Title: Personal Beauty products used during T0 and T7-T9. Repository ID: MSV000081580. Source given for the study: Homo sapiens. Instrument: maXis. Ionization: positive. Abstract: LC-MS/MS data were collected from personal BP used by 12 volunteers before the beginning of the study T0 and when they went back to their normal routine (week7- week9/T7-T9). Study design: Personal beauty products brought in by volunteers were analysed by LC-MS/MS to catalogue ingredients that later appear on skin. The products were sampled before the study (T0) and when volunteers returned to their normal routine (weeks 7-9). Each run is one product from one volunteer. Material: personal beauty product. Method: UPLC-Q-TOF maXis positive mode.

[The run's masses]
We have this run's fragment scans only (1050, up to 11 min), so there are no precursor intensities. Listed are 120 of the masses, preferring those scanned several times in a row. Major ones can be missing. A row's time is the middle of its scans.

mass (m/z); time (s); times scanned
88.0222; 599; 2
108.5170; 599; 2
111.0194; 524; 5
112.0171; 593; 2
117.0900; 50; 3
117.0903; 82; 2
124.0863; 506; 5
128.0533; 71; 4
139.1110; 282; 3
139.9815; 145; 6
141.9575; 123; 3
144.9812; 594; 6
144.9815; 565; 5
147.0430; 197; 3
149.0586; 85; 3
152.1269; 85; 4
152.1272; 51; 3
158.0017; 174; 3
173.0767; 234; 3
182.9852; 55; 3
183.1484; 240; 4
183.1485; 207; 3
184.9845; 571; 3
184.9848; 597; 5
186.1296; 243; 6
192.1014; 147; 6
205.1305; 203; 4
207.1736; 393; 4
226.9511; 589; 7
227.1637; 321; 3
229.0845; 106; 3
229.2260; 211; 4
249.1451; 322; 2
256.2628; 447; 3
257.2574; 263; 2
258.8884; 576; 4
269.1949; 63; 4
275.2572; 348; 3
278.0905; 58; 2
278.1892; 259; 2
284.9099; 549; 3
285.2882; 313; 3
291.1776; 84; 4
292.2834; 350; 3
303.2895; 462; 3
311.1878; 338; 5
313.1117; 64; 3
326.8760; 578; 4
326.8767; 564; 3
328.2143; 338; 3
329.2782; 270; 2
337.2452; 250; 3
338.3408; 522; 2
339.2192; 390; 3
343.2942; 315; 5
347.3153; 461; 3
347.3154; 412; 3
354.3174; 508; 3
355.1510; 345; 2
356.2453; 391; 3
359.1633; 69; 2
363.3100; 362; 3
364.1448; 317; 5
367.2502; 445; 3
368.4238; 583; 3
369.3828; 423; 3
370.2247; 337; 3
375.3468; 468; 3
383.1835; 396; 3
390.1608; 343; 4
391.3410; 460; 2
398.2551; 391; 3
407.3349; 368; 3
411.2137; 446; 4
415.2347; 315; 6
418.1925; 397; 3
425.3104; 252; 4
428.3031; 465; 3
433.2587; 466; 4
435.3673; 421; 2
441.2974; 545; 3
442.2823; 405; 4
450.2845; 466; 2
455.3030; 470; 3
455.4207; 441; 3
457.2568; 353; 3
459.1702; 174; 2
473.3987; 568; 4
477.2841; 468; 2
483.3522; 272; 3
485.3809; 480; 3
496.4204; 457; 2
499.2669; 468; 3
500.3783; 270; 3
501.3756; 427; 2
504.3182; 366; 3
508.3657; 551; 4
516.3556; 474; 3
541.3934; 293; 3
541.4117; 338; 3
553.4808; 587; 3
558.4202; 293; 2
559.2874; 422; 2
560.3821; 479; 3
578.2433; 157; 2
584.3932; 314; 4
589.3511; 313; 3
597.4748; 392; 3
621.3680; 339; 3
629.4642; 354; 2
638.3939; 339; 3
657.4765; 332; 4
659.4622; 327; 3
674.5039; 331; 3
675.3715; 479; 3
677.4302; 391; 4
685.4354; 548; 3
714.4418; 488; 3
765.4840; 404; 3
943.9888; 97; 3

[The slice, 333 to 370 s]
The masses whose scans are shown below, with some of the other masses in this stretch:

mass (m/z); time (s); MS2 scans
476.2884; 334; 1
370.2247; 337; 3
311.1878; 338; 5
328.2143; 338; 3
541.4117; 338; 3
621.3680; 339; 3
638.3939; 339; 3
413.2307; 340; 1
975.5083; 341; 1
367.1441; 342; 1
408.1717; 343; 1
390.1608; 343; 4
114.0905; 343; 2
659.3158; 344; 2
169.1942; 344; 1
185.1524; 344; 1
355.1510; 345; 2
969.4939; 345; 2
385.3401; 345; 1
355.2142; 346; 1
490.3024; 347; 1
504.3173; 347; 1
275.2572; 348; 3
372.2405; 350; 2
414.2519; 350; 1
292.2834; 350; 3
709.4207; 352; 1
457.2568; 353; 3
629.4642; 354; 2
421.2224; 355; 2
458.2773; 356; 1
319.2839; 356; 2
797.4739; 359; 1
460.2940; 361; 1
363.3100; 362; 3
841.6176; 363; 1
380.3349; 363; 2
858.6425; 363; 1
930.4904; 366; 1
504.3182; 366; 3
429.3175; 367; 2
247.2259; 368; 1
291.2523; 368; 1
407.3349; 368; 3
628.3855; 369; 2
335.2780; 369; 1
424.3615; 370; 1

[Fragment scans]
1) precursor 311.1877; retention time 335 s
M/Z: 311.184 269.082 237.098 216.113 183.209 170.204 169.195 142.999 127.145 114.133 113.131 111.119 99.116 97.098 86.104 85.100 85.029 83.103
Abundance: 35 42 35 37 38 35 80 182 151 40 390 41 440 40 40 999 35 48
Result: [M+H]+ of C14H30O5S; a weak lead is C12-ae1s (tentative), CCCCCCCCCCCCOCCOS(=O)(=O)O or something close to it. Another ion of the same compound would help confirm this.
Fragment ions: 169.195 = C12H25+ | 99.116 = C7H15+ | 85.100 = C6H13+

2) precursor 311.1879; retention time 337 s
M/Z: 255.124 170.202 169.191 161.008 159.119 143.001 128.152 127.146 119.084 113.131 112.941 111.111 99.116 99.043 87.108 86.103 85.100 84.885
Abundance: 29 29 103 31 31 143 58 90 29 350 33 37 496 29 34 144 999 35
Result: By mass alone: 113.131 C8H17+, 99.116 C7H15+, 85.100 C6H13+. Candidate ion formulas, none certain: C16H28N2O2P+ 0.34.

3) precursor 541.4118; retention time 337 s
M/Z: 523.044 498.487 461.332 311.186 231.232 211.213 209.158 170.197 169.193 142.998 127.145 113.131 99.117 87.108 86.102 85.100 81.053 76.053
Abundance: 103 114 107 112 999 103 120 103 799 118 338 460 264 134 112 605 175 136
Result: By mass alone: 142.998 C5H3O5+, 113.131 C8H17+, 99.117 C7H15+, 85.100 C6H13+.

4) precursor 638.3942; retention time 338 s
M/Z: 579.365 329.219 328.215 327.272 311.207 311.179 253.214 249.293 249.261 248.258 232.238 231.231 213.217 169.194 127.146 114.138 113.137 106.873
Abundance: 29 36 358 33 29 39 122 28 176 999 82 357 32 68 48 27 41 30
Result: Elutes with scan 1, and the two masses fit one molecule, C14H30O5S, as [M+H]+ there and [2M+NH4]+ here. The ion is then C28H64NO10S2+.

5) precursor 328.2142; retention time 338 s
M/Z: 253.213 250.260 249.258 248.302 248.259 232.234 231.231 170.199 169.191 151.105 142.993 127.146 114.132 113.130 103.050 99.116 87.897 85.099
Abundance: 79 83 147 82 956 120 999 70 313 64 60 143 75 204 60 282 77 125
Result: Comes out with scan 1, and the two masses fit one molecule, C14H30O5S, as [M+H]+ there and [M+NH4]+ here. Without that clue: Mass differences fit SO3 to 248.259. By mass alone: 99.116 C7H15+.

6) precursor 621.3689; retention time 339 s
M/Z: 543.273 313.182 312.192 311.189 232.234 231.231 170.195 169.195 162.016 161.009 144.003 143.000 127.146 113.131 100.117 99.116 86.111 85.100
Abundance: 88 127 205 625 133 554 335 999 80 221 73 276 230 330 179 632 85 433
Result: Comes out with scan 1, and the two masses fit one molecule, C14H30O5S, as [M+H]+ there and [2M+H]+ here. So this ion is probably C28H61O10S2+.
Fragment ions: 313.182 = C17H29O3S+ | 311.189 = C14H31O5S+ | 231.231 = C14H31O2+ | 169.195 = C12H25+ | 143.000 = C2H7O5S+ | 99.116 = C7H15+ | 85.100 = C6H13+

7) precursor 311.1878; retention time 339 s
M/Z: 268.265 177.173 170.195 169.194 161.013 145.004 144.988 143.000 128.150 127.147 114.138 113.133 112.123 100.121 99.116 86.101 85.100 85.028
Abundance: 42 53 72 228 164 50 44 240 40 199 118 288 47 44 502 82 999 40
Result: By mass alone: 169.194 C12H25+, 127.147 C9H19+, 113.133 C8H17+, 99.116 C7H15+, 85.100 C6H13+. Candidate ion formulas, none certain: C16H28N2O2P+ 0.26.

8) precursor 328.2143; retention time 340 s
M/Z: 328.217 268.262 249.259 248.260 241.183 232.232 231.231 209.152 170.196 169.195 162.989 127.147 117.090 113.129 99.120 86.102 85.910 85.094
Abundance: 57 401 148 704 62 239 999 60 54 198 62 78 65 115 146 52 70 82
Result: Elutes with scan 1, and the two masses fit one molecule, C14H30O5S, as [M+H]+ there and [M+NH4]+ here. Going by this scan only: By mass alone: 169.195 C12H25+, 127.147 C9H19+.

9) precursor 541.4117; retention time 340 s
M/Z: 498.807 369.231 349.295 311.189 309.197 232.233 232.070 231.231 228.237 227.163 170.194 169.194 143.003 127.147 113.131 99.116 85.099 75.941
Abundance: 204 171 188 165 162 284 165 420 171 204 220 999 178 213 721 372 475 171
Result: By mass alone: 169.194 C12H25+, 127.147 C9H19+, 99.116 C7H15+.

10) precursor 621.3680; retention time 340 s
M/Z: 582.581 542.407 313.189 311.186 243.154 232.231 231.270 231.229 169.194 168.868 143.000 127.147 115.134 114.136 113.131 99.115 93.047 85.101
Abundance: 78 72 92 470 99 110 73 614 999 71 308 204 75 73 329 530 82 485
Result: Elutes with scan 1, and together they fit one molecule, C14H30O5S, as [M+H]+ there and [2M+H]+ here. So this ion is probably C28H61O10S2+.
Chance of each structure for C14H30O5S [2M+H]+: 11% C12-ae1s (tentative), CCCCCCCCCCCCOCCOS(=O)(=O)O | 89% not listed
Fragment ions: 169.194 = C12H25+ | 143.000 = C2H7O5S+ | 127.147 = C9H19+ | 113.131 = C8H17+ | 85.101 = C6H13+

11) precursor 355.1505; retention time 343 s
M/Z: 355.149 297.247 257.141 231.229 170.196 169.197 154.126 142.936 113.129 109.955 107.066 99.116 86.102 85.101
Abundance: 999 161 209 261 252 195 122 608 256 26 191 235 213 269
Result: By mass alone: 99.116 C7H15+, 85.101 C6H13+.

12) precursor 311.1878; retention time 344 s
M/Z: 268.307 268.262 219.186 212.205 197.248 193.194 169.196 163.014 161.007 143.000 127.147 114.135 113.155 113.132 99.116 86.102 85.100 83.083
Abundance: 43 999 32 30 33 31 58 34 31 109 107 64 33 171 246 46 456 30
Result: By mass alone: 169.196 C12H25+, 127.147 C9H19+, 113.132 C8H17+, 99.116 C7H15+, 85.100 C6H13+.

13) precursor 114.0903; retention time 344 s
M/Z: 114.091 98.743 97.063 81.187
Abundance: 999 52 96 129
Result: The ion is C6H12NO+. A better scan would help confirm this.

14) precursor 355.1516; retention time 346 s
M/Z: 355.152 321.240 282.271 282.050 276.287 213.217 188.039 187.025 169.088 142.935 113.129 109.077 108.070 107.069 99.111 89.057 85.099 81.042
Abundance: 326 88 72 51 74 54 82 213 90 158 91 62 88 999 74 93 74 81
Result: By mass alone: 109.077 C6H9N2+, 107.069 C4H11O3+.

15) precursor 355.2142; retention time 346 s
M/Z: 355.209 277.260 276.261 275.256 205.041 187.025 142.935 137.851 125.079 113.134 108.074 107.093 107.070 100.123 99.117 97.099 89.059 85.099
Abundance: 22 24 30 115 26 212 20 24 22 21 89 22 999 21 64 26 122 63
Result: Likely 2-(2-dodecoxyethoxy)ethyl hydrogen sulfate, CCCCCCCCCCCCOCCOCCOS(=O)(=O)O or a close isomer (C16H34O6S, [M+H]+).
Fragment ions: 275.256 = C16H35O3+ loss of SO3 | 187.025 = C4H11O6S+ | 107.070 = C4H11O3+ | 99.117 = C7H15+ | 89.059 = C4H9O2+

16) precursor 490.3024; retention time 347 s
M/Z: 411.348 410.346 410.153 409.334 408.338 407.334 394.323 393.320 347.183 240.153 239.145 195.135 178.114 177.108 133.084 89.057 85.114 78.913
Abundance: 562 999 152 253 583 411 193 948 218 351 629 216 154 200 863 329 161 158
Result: Mass differences fit SO3 to 410.346.

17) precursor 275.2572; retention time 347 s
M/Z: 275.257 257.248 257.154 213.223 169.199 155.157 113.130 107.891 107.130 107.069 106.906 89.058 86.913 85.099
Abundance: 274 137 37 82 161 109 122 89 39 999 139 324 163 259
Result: [M+H]+ of C16H34O3; a weak lead is 2-(2-dodecoxyethoxy)ethanol, CCCCCCCCCCCCOCCOCCO or something close to it. A better scan would help confirm this.
Fragment ions: 275.257 = C16H35O3+ precursor | 257.248 = C16H33O2+ loss of H2O | 107.069 = C4H11O3+

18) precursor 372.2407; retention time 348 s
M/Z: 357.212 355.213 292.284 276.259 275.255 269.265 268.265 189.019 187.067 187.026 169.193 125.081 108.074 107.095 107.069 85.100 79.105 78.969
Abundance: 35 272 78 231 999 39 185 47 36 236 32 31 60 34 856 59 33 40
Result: Comes out with scan 15, and together they fit one molecule, C16H34O6S, as [M+H]+ there and [M+NH4]+ here. [M+NH4]+ of C16H34O6S; a weak lead is 2-(2-dodecoxyethoxy)ethyl hydrogen sulfate, CCCCCCCCCCCCOCCOCCOS(=O)(=O)O or something close to it.
Fragment ions: 355.213 = C16H35O6S+ loss of NH3 | 275.255 = C16H35O3+ loss of H3NO3S | 187.026 = C4H11O6S+ | 107.069 = C4H11O3+ | 85.100 = C6H13+

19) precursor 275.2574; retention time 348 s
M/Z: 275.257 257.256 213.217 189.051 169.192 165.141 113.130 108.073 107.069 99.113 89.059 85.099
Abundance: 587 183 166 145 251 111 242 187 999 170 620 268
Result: Tentative composition C16H35O3+. A better scan would help confirm this.

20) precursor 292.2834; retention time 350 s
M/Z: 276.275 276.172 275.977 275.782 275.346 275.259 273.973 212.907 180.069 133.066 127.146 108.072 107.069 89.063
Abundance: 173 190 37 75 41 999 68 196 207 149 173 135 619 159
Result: Appears at about the same time as scan 17, and together they fit one molecule, C16H34O3, as [M+H]+ there and [M+NH4]+ here. So this ion is probably C16H38NO3+.
Chance of each structure for C16H34O3 [M+NH4]+: 42% 2-(2-dodecoxyethoxy)ethanol, CCCCCCCCCCCCOCCOCCO | 3% 2-[2-(10-methylundecoxy)ethoxy]ethanol, CC(C)CCCCCCCCCOCCOCCO | 55% not listed
Fragment ions: 275.259 = C16H35O3+ loss of NH3 | 107.069 = C4H11O3+

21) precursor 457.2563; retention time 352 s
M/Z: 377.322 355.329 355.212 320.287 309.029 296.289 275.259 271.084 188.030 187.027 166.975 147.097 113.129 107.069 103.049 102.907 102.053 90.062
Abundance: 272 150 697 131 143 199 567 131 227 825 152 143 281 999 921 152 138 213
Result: By mass alone: 107.069 C4H11O3+, 103.049 C3H7N2O2+.

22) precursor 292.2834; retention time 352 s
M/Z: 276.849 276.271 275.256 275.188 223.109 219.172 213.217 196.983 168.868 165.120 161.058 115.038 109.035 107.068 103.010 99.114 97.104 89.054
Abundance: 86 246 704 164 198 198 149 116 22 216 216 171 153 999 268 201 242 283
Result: Comes out with scan 17, and together they fit one molecule, C16H34O3, as [M+H]+ there and [M+NH4]+ here. The ion is then C16H38NO3+.

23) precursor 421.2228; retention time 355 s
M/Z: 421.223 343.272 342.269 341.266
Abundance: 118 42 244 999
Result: Likely 2-[2-(2-dodecoxyethoxy)ethoxy]ethyl hydrogen sulfate, CCCCCCCCCCCCOCCOCCOCCOS(=O)(=O)O or a close isomer (C18H38O7S, [M+Na]+).
Fragment ions: 421.223 = C18H38NaO7S+ precursor | 341.266 = C18H38NaO4+ loss of SO3

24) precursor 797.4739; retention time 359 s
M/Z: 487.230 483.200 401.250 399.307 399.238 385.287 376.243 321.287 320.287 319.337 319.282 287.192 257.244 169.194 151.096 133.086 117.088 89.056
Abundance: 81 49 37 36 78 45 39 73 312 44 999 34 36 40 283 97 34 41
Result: Tentative composition C36H77O14S2+. Another ion of the same compound would help confirm this.
Fragment ions: 385.287 = C29H37+ | 319.337 = C23H43+ | 319.282 = C18H39O4+ | 169.194 = C12H25+ | 151.096 = C6H15O4+ | 133.086 = C6H13O3+

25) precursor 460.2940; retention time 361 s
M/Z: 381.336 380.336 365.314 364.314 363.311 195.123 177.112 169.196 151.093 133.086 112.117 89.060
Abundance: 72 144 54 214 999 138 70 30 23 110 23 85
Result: [M+NH4]+ of C20H42O8S; a weak lead is CCCCCCCCCCCCOCCOCCOCCOCCOS(=O)(=O)O or something close to it. Class: Organic sulfuric acids and derivatives.
Fragment ions: 363.311 = C20H43O5+ loss of H3NO3S | 195.123 = C8H19O5+ | 177.112 = C8H17O4+ | 133.086 = C6H13O3+ | 89.060 = C4H9O2+

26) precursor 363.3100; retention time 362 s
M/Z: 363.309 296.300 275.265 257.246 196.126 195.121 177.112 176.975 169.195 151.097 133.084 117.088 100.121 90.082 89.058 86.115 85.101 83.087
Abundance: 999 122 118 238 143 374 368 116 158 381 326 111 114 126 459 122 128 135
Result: The ion is C20H43O5+. A better scan would help confirm this.

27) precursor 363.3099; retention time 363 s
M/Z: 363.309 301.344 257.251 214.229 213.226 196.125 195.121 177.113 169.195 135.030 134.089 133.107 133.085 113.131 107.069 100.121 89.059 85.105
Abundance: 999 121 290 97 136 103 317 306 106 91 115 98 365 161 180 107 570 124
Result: [M+H]+ of C20H42O5; a weak lead is 3,6,9,12-Tetraoxatetracosan-1-ol, CCCCCCCCCCCCOCCOCCOCCOCCO or something close to it.
Chance of each structure for C20H42O5 [M+H]+: 39% 3,6,9,12-Tetraoxatetracosan-1-ol, CCCCCCCCCCCCOCCOCCOCCOCCO | 61% not listed
Fragment ions: 363.309 = C20H43O5+ precursor | 195.121 = C8H19O5+ | 169.195 = C12H25+ | 113.131 = C8H17+ | 107.069 = C4H11O3+

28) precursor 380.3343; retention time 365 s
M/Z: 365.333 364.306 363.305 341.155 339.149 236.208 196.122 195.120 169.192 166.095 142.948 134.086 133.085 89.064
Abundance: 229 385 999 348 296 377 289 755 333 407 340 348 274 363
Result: Comes out with scan 27, and together they fit one molecule, C20H42O5, as [M+H]+ there and [M+NH4]+ here. So this ion is probably C20H46NO5+.

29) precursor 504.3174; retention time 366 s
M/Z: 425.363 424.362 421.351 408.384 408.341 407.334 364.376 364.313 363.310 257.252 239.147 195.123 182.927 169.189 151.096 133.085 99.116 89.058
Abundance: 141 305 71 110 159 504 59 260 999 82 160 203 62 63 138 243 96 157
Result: [M+NH4]+ of C22H46O9S; a weak lead is C12-alkyl-5-ethoxy-sulfate, CCCCCCCCCCCCOCCOCCOCCOCCOCCOS(=O)(=O)O or something close to it. A better scan would help confirm this.
Fragment ions: 407.334 = C22H47O6+ loss of H3NO3S | 363.310 = C20H43O5+ | 195.123 = C8H19O5+ | 151.096 = C6H15O4+ | 133.085 = C6H13O3+ | 99.116 = C7H15+

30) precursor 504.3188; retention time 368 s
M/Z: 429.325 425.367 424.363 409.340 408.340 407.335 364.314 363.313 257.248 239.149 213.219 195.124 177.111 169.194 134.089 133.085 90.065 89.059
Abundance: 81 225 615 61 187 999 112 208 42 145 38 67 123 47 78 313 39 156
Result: [M+NH4]+ of C22H46O9S; a weak lead is C12-alkyl-5-ethoxy-sulfate, CCCCCCCCCCCCOCCOCCOCCOCCOCCOS(=O)(=O)O or something close to it.
Fragment ions: 407.335 = C22H47O6+ loss of H3NO3S | 363.313 = C20H43O5+ | 257.248 = C16H33O2+ | 239.149 = C10H23O6+ | 195.124 = C8H19O5+ | 177.111 = C8H17O4+ | 169.194 = C12H25+ | 133.085 = C6H13O3+ | 89.059 = C4H9O2+

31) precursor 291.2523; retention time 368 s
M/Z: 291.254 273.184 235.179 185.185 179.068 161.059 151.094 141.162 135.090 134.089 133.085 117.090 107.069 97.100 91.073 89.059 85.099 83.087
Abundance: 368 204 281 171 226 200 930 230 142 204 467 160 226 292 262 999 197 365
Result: C16H35O4+; most likely C16H34O4 as [M+H]+. No structure assigned. Much of the strong signal is not assigned to this ion.

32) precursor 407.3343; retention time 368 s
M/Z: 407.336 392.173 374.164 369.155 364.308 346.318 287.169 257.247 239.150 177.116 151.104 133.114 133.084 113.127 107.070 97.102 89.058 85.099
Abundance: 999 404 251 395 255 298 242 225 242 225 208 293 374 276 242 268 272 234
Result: The ion is C22H47O6+. A better scan would help confirm this. Much of the strong signal is not assigned to this ion.

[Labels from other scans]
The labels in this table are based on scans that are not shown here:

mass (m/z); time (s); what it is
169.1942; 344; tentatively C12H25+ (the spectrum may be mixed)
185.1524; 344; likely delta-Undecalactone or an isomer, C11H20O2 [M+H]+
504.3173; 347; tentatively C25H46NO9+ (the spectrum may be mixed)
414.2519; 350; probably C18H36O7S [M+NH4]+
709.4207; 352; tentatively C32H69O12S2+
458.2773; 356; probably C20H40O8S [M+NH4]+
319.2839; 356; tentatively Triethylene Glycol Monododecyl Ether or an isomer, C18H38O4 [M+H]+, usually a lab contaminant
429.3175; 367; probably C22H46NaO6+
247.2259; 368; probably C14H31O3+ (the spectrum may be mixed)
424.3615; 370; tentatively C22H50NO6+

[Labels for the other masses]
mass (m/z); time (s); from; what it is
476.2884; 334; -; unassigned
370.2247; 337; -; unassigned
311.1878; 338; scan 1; tentatively C12-ae1s (tentative) or an isomer, C14H30O5S [M+H]+, usually a lab contaminant
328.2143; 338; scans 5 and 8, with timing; probably [M+NH4]+ of the molecule that gives 311.1878 (tentatively C12-ae1s (tentative) or an isomer), usually a lab contaminant
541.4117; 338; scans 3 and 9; unassigned
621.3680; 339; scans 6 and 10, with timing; probably [2M+H]+ of the molecule that gives 311.1878 (tentatively C12-ae1s (tentative) or an isomer), usually a lab contaminant
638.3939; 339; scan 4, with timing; probably [2M+NH4]+ of the molecule that gives 311.1878 (tentatively C12-ae1s (tentative) or an isomer), usually a lab contaminant
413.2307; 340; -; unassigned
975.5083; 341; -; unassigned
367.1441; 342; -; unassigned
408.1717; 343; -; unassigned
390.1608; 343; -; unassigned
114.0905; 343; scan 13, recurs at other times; probably C6H12NO+ (perhaps background, or a peak's tail)
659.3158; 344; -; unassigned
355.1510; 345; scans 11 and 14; unassigned
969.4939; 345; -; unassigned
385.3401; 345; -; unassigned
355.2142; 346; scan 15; likely 2-(2-dodecoxyethoxy)ethyl hydrogen sulfate or an isomer, C16H34O6S [M+H]+, usually a lab contaminant
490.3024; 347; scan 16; unassigned
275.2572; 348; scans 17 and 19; tentatively 2-(2-dodecoxyethoxy)ethanol or an isomer, C16H34O3 [M+H]+, usually a lab contaminant
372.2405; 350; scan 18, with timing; probably [M+NH4]+ of the molecule that gives 355.2142 (likely 2-(2-dodecoxyethoxy)ethyl hydrogen sulfate or an isomer), usually a lab contaminant
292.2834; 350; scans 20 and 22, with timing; probably [M+NH4]+ of the molecule that gives 275.2572 (tentatively 2-(2-dodecoxyethoxy)ethanol or an isomer), usually a lab contaminant
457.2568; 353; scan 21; unassigned
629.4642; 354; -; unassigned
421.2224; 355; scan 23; likely 2-[2-(2-dodecoxyethoxy)ethoxy]ethyl hydrogen sulfate or an isomer, C18H38O7S [M+Na]+, usually a lab contaminant
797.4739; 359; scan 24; tentatively C36H77O14S2+
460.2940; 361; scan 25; tentatively CCCCCCCCCCCCOCCOCCOCCOCCOS(=O)(=O)O or an isomer, C20H42O8S [M+NH4]+, usually a lab contaminant
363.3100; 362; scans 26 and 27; tentatively 3,6,9,12-Tetraoxatetracosan-1-ol or an isomer, C20H42O5 [M+H]+, usually a lab contaminant
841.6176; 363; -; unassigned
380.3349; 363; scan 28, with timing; probably [M+NH4]+ of the molecule that gives 363.3100 (tentatively 3,6,9,12-Tetraoxatetracosan-1-ol or an isomer), usually a lab contaminant
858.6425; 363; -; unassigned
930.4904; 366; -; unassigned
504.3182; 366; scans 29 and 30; tentatively C12-alkyl-5-ethoxy-sulfate or an isomer, C22H46O9S [M+NH4]+, usually a lab contaminant
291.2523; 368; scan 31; probably C16H34O4 [M+H]+ (the spectrum may be mixed)
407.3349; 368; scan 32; probably C22H47O6+ (the spectrum may be mixed), in a PEG-type series, so probably a contaminant
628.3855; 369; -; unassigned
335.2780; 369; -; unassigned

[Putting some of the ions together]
- At 338 s, 4 masses probably come from one molecule, tentatively C12-ae1s (tentative) or an isomer (C14H30O5S), usually a lab contaminant: 311.1878 [M+H]+, 328.2143 [M+NH4]+, 621.3680 [2M+H]+ and 638.3939 [2M+NH4]+.
- At 346 s, 2 masses probably come from one molecule, likely 2-(2-dodecoxyethoxy)ethyl hydrogen sulfate or an isomer (C16H34O6S), usually a lab contaminant: 355.2142 [M+H]+ and 372.2405 [M+NH4]+.
- At 348 s, 2 masses probably come from one molecule, tentatively 2-(2-dodecoxyethoxy)ethanol or an isomer (C16H34O3), usually a lab contaminant: 275.2572 [M+H]+ and 292.2834 [M+NH4]+.
- At 362 s, 2 masses probably come from one molecule, tentatively 3,6,9,12-Tetraoxatetracosan-1-ol or an isomer (C20H42O5), usually a lab contaminant: 363.3100 [M+H]+ and 380.3349 [M+NH4]+.